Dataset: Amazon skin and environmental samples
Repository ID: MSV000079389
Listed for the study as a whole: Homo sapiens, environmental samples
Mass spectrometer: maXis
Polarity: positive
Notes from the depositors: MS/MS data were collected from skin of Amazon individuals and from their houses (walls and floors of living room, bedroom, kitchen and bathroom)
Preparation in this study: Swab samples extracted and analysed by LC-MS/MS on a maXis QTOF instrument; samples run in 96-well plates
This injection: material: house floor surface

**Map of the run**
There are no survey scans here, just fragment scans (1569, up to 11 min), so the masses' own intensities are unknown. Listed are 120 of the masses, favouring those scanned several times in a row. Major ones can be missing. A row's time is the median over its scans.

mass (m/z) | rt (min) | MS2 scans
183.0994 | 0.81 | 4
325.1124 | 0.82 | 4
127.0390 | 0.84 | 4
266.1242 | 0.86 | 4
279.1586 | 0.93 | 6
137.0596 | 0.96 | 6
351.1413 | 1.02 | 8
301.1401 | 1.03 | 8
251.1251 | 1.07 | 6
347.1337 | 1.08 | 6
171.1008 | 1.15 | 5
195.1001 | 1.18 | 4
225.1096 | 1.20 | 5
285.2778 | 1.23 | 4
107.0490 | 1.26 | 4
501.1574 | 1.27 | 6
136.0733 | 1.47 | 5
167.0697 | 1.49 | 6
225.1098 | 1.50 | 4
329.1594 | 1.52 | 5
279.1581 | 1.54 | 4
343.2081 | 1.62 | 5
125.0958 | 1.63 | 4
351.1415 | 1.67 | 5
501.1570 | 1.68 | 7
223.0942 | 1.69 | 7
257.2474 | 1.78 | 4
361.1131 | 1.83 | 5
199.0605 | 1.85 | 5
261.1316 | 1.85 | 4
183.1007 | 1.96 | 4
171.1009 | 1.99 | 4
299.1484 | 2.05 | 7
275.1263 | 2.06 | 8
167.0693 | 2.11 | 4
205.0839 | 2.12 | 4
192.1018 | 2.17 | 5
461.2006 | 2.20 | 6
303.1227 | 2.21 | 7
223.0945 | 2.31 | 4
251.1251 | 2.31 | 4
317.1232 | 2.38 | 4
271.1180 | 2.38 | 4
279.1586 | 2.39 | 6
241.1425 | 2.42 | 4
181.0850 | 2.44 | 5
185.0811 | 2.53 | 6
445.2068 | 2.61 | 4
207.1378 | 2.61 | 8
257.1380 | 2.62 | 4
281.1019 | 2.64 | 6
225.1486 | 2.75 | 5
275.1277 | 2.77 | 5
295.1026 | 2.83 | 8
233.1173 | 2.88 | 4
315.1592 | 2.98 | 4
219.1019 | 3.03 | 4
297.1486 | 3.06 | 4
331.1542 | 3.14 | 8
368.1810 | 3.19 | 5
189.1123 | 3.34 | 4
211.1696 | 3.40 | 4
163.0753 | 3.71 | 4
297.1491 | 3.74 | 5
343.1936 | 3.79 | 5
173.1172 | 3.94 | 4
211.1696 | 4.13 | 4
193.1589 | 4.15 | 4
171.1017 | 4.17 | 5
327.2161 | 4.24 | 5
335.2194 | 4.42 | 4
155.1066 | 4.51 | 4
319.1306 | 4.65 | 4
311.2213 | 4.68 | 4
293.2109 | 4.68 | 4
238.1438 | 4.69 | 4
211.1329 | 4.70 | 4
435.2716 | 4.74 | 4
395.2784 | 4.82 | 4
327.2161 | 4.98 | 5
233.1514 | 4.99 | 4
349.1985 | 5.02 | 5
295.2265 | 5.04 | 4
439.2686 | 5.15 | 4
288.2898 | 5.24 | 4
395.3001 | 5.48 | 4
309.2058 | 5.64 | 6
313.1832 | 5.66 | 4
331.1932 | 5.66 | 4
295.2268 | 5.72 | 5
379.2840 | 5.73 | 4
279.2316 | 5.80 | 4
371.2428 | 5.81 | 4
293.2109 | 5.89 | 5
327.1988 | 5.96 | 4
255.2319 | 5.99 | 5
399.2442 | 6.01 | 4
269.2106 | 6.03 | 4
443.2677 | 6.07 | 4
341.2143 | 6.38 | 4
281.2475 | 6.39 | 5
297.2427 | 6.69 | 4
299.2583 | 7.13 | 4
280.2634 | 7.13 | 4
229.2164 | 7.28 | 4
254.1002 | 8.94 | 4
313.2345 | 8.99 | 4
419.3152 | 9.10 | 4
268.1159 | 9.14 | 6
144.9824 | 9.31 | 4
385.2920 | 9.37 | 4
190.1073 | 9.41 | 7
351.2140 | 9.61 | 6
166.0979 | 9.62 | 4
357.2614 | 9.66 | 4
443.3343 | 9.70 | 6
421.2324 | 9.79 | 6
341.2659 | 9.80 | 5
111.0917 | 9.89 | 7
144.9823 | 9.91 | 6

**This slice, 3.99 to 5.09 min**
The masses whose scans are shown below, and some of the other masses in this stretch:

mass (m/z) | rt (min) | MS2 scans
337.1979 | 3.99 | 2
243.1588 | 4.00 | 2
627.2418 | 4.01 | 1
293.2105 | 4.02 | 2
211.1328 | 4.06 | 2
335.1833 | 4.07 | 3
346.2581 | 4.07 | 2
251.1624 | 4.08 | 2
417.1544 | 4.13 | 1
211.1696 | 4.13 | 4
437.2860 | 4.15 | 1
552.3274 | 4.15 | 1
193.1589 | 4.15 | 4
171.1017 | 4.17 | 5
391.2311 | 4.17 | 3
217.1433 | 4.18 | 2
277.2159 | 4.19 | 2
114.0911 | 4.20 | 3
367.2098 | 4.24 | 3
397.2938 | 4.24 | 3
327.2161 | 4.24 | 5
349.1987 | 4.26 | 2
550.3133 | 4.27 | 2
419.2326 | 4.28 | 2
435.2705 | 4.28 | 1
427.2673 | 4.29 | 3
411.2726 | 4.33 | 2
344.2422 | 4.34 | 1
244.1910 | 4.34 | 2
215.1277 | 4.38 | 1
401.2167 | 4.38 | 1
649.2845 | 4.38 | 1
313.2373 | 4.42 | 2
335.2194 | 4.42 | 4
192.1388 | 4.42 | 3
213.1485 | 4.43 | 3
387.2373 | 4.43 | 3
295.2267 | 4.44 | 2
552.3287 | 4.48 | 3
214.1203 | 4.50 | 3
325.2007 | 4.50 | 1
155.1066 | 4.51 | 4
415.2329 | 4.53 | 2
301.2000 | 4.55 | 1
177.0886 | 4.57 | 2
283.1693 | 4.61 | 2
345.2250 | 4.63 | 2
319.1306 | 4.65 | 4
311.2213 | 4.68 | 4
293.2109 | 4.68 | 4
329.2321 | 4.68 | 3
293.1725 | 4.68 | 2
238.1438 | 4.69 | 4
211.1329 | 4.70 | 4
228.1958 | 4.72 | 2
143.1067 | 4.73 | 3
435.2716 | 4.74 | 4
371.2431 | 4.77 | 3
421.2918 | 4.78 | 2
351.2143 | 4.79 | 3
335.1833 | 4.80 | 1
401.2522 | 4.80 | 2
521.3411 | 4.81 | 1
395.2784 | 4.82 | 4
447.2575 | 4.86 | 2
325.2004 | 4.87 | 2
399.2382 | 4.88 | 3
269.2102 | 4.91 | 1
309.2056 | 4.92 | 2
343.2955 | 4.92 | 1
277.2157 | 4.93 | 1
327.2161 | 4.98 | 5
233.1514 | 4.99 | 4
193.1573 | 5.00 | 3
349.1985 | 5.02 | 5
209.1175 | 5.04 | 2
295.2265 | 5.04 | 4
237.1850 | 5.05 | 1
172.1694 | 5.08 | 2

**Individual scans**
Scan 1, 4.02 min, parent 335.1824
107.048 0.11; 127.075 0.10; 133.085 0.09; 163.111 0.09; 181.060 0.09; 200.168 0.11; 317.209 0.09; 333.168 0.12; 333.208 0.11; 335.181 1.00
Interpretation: Tentative composition C17H28NaO5+. A better scan would help confirm this.

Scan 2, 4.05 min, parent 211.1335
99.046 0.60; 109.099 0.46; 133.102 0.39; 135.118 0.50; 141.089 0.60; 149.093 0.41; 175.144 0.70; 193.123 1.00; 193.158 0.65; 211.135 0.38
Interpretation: Mass differences fit H2O to 193.123. Assigned ions: 193.123 C12H17O2+, 135.118 C10H15+, 133.102 C10H13+. Ion formula C12H19O3+; adduct and structure open. Much of the strong signal is not assigned to this ion.

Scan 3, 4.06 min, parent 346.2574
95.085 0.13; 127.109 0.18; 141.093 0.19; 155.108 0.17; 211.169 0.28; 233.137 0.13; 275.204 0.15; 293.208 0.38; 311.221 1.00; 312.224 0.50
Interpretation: Mass differences fit H2O + NH3 to 311.221. Tentative composition C18H36NO5+. A better scan would help confirm this.

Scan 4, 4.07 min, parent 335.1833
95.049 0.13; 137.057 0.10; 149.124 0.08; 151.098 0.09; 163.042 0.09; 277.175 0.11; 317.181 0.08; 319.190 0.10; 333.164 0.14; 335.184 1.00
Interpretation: Tentative composition C17H28NaO5+. A better scan would help confirm this.

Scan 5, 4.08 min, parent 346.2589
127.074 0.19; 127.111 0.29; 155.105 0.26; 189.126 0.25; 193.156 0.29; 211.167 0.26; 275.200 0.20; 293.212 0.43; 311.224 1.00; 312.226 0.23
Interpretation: Tentative composition C18H36NO5+. A better scan would help confirm this.

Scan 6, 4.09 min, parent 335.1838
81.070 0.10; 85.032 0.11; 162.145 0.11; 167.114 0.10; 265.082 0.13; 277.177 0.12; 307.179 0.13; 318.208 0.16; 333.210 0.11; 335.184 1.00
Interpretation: Tentative composition C17H28NaO5+. A better scan would help confirm this.

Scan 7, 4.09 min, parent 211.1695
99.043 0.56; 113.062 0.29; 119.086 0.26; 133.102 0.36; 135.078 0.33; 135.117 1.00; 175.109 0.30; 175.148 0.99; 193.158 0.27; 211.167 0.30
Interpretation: Mass differences fit H2O to 193.158, 2 H2O to 175.148. Ion formula C13H23O2+; adduct and structure open. Much of the strong signal is not assigned to this ion.

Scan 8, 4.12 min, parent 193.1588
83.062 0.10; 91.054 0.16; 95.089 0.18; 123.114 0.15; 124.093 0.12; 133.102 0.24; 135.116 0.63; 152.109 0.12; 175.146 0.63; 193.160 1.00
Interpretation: Assigned product ions: 133.102 C10H13+, 91.054 C7H7+. Ion formula C13H21O+; adduct and structure open.

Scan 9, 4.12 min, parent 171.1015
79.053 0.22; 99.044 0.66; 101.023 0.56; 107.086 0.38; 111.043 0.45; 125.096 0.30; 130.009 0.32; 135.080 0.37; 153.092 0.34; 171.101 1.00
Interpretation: Assigned ions: 111.043 C6H7O2+, 107.086 C8H11+, 101.023 C4H5O3+, 99.044 C5H7O2+. Ion formula C9H15O3+; adduct and structure open. Estimated probability 1.00.

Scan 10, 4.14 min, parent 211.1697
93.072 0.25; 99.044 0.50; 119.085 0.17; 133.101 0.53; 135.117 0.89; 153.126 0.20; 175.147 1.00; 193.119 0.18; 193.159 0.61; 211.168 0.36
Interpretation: Mass differences fit H2O to 193.159, 2 H2O to 175.147. C13H23O2+; most likely C13H22O2 as [M+H]+. No structure assigned. Estimated probability 0.90.

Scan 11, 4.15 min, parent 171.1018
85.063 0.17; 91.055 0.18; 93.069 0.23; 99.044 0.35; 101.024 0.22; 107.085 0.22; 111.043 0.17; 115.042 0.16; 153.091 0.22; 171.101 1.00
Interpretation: Mass differences fit H2O to 153.091, CH2O2 + H2O to 107.085. Ion formula C9H15O3+; adduct and structure open.

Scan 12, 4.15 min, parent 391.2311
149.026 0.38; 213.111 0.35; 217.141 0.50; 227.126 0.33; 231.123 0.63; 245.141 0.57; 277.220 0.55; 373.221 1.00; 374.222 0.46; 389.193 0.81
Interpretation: Mass differences fit H2O to 373.221. Tentative composition C20H33F2O5+. A better scan would help confirm this.

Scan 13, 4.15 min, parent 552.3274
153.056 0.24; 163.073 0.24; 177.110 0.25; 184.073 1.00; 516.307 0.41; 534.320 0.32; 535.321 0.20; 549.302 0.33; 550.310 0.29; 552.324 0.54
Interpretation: Mass differences fit 2 H2O to 516.307.

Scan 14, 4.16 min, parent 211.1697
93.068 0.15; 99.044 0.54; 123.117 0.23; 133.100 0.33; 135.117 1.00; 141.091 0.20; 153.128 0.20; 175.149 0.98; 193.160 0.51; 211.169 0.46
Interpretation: C13H23O2+; most likely C13H22O2 as [M+H]+. No structure assigned. Estimated probability 0.90.

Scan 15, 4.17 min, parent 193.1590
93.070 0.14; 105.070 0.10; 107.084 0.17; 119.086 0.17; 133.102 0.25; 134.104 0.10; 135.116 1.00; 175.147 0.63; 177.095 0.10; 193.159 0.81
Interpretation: Appears at about the same time as scan 10, and the two masses fit one molecule, C13H22O2, as [M+H]+ there and [M+H-H2O]+ here. The ion is then C13H21O+.
Ranked candidates for C13H20O [M+H]+:
  Ionone, CC(=O)C=CC1C(C)=CCCC1(C)C, p=9%
  1-(3-methyl-6-prop-1-en-2-ylcyclohex-2-en-1-yl)propan-2-one, C=C(C)C1CCC(C)=CC1CC(C)=O, p=5%
  pseudoionone, CC(=O)C=CC=C(C)CCC=C(C)C, p=4%
  not listed, p=82%

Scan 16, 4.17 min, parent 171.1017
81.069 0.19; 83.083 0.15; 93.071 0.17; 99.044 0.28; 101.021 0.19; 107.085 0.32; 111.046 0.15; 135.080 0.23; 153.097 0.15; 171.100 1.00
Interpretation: Mass differences fit 2 H2O to 135.080, CH2O2 + H2O to 107.085. Peaks explained: 135.080 C9H11O+, 107.085 C8H11+, 99.044 C5H7O2+. Ion formula C9H15O3+; adduct and structure open.

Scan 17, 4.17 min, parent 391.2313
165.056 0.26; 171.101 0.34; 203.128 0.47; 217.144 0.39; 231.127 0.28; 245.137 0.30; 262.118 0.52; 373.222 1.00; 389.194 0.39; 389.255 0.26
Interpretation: Mass differences fit H2O to 373.222. Tentative composition C20H33F2O5+. A better scan would help confirm this.

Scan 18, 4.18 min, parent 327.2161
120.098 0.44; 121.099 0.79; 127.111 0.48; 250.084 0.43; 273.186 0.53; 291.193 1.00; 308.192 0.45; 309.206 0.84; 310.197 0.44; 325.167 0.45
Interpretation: Mass differences fit H2O to 309.206, 2 H2O to 291.193. Assigned product ions: 309.206 C18H29O4+, 273.186 C18H25O2+, 127.111 C8H15O+. Tentative composition C18H31O5+. Much of the strong signal is not assigned to this ion.

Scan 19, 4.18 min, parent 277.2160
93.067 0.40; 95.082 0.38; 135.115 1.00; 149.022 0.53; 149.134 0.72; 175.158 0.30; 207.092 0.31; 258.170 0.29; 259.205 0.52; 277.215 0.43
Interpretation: Mass differences fit H2O to 259.205. Tentative composition C18H29O2+. Much of the strong signal is not assigned to this ion.

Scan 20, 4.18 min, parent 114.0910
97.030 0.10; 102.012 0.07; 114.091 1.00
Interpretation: Ion formula C6H12NO+; adduct and structure open. A better scan would help confirm this.

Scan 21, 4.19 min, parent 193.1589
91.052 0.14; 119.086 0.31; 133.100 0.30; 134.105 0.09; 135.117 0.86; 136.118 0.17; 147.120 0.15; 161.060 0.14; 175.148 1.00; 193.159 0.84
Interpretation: Appears at about the same time as scan 10, and the two masses fit one molecule, C13H22O2, as [M+H]+ there and [M+H-H2O]+ here. That would make the ion C13H21O+.
Ranked candidates for C13H20O [M+H]+:
  beta-ionone, CC(=O)C=CC1=C(C)CCCC1(C)C, p=16%
  Ionone, CC(=O)C=CC1C(C)=CCCC1(C)C, p=13%
  pseudoionone, CC(=O)C=CC=C(C)CCC=C(C)C, p=10%
  C=C(C)C1CCC(C)=C1CCC(C)=O, p=5%
  4-(2,6,6-trimethylcyclohexen-1-yl)buta-1,3-dien-2-ol, C=C(O)C=CC1=C(C)CCCC1(C)C, p=5%
  not listed, p=51%

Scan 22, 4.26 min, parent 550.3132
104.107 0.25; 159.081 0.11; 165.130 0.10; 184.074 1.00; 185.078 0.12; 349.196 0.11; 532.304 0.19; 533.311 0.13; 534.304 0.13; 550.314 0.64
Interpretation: Mass differences fit H2O to 532.304. By mass alone: 104.107 C5H14NO+. Commonly read as 104.107 (choline), though other structures fit.

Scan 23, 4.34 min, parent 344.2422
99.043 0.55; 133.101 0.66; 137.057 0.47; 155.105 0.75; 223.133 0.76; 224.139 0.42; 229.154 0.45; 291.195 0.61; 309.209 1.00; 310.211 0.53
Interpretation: Tentative composition C18H34NO5+. This ion alone may not settle the call.

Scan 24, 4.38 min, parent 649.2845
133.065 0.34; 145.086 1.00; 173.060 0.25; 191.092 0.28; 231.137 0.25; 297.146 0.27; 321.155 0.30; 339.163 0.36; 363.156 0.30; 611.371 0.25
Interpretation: By mass alone: 145.086 C7H13O3+. Candidate ion formulas, none certain: C31H46NaO13+ 0.12.

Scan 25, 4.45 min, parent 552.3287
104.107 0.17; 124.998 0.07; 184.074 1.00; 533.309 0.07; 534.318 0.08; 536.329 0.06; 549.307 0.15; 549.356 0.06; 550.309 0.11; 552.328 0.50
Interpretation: Peaks explained: 534.318 C26H49NO8P+, 184.074 C5H15NO4P+, 104.107 C5H14NO+. Ion formula C26H51NO9P+; adduct and structure open. Estimated probability 0.92.

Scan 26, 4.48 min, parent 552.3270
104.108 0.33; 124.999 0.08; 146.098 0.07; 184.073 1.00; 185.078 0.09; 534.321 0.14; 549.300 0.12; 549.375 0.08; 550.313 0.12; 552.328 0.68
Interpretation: A weak lead: LPC 18:2;O2, C26H50NO9P, [M+H]+. A better scan would help confirm this. Estimated probability 0.70.

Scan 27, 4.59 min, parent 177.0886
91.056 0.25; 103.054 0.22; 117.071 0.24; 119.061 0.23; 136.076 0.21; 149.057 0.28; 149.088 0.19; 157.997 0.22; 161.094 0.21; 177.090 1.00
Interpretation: Mass differences fit C2H4 to 149.057. Tentative composition C9H14NaO2+. A better scan would help confirm this.

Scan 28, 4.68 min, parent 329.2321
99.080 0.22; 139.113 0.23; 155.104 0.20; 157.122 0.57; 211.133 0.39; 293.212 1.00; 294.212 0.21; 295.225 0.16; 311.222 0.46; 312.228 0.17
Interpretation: Fragment formulas: 311.222 C18H31O4+, 293.212 C18H29O3+, 157.122 C9H17O2+. Ion formula C18H33O5+; adduct and structure open. Estimated probability 1.00.

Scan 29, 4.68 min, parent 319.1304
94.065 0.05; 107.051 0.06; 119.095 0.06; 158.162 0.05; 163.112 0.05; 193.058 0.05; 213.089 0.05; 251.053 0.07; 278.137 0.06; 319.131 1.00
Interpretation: Ion formula C19H20NaO3+; adduct and structure open. This ion alone may not settle the call.

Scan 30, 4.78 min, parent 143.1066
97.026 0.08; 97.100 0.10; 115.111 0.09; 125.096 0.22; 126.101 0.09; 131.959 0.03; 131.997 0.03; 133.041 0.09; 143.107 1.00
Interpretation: C8H15O2+; most likely C8H14O2 as [M+H]+. No structure assigned. Estimated probability 0.98.
Ranked candidates for C8H14O2 [M+H]+:
  CCCC1CCCC(=O)O1, p=13%
  gamma-Octanolactone, CCCCC1CCC(=O)O1, p=4%
  3,4-dimethyl-5-oxohexanal, CC(=O)C(C)C(C)CC=O, p=3%
  not listed, p=80%

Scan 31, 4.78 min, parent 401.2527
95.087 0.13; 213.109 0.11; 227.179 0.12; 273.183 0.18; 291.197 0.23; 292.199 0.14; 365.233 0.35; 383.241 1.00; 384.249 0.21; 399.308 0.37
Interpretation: Ion formula C21H37O7+; adduct and structure open. Estimated probability 0.93.

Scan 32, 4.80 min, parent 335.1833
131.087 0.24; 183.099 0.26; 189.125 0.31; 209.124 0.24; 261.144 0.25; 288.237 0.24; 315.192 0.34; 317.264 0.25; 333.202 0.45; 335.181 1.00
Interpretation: Mass differences fit C6H10O4 to 189.125. Tentative composition C17H28NaO5+.

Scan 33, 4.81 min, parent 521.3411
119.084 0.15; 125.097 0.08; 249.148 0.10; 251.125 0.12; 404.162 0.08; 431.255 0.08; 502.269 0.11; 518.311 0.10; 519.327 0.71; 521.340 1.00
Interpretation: By mass alone: 125.097 C8H13O+.

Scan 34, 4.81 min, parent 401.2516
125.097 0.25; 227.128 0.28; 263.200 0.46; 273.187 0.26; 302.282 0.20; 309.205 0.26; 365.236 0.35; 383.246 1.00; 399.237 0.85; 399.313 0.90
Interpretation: Tentative composition C21H37O7+. A better scan would help confirm this.

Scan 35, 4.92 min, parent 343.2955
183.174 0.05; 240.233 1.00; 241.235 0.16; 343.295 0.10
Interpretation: Peaks explained: 240.233 C15H30NO+, 183.174 C12H23O+. Ion formula C19H39N2O3+; adduct and structure open. Estimated probability 1.00. Likely class: Carboxylic acids and derivatives.

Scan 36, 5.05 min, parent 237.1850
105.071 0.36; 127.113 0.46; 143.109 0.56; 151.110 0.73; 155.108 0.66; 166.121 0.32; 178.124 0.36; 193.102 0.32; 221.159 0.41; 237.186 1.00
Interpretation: Ion formula C15H25O2+; adduct and structure open. Much of the strong signal is not assigned to this ion.

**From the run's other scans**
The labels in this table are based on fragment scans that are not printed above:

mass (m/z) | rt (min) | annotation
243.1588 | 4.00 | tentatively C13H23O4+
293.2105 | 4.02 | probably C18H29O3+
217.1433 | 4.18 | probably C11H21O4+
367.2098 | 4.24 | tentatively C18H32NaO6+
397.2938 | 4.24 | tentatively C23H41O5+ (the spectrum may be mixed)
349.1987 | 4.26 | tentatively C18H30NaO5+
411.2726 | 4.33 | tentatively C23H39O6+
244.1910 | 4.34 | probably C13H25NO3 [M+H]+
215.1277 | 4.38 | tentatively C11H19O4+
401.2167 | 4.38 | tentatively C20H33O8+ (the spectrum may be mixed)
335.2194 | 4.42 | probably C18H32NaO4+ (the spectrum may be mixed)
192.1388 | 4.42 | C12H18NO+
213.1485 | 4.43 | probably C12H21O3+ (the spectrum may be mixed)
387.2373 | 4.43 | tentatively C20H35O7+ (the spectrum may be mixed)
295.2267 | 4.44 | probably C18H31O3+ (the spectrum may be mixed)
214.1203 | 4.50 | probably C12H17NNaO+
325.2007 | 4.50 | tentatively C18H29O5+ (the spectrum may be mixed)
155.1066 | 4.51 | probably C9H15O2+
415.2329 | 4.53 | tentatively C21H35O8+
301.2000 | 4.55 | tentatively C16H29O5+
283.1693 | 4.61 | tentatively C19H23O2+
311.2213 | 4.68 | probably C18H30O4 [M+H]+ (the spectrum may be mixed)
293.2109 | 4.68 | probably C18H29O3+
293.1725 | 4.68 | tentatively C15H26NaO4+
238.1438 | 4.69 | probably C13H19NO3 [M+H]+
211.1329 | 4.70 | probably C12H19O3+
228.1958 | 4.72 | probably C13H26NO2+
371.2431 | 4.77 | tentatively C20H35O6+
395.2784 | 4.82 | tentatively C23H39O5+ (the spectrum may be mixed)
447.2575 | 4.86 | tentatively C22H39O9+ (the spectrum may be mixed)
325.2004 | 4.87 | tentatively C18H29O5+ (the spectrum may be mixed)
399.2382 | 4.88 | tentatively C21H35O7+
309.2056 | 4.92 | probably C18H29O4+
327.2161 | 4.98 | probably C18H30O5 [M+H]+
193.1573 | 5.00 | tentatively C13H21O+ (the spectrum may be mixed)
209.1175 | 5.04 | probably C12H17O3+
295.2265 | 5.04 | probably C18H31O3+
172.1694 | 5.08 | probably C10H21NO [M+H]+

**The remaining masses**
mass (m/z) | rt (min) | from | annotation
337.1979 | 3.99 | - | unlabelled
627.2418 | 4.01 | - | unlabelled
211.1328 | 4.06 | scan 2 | probably C12H19O3+ (the spectrum may be mixed)
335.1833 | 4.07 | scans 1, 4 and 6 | tentatively C17H28NaO5+
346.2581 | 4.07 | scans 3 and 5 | tentatively C18H36NO5+
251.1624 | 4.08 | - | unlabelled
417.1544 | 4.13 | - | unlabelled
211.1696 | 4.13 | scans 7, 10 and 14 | probably C13H22O2 [M+H]+
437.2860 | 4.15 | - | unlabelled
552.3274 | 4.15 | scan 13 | unlabelled
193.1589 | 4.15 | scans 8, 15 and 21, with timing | probably [M+H-H2O]+ of the molecule that gives 211.1696 (C13H22O2)
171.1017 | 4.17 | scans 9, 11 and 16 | C9H15O3+
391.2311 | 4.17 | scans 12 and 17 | tentatively C20H33F2O5+
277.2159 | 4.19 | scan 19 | tentatively C18H29O2+ (the spectrum may be mixed)
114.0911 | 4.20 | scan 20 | probably C6H12NO+
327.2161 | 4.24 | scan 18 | tentatively C18H31O5+ (the spectrum may be mixed)
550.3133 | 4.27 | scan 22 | unlabelled
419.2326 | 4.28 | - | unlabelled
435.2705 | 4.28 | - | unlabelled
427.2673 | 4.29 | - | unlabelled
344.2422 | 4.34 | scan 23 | tentatively C18H34NO5+
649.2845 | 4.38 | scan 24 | unlabelled
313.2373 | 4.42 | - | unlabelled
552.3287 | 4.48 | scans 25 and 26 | tentatively LPC 18:2;O2, C26H50NO9P [M+H]+
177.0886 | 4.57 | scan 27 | tentatively C9H14NaO2+
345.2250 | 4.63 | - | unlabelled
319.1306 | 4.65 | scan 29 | probably C19H20NaO3+
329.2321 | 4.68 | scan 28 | C18H33O5+
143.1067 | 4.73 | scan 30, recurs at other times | probably C8H14O2 [M+H]+ (perhaps background, or a peak's tail)
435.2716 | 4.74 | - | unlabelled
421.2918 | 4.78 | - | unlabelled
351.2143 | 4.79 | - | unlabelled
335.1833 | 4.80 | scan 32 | tentatively C17H28NaO5+
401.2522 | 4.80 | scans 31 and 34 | C21H37O7+
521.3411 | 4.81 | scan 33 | unlabelled
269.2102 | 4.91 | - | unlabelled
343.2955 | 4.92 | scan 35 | C19H39N2O3+
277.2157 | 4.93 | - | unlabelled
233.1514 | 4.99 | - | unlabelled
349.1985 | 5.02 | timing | probably [M+Na]+ of the molecule that gives 327.2161 (C18H30O5)
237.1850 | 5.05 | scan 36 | probably C15H25O2+ (the spectrum may be mixed)

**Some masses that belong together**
- At 4.13 min, 2 masses probably come from one molecule, C13H22O2: 211.1696 [M+H]+ and 193.1589 [M+H-H2O]+.
- At 4.98 min, 2 masses probably come from one molecule, C18H30O5: 327.2161 [M+H]+ and 349.1985 [M+Na]+.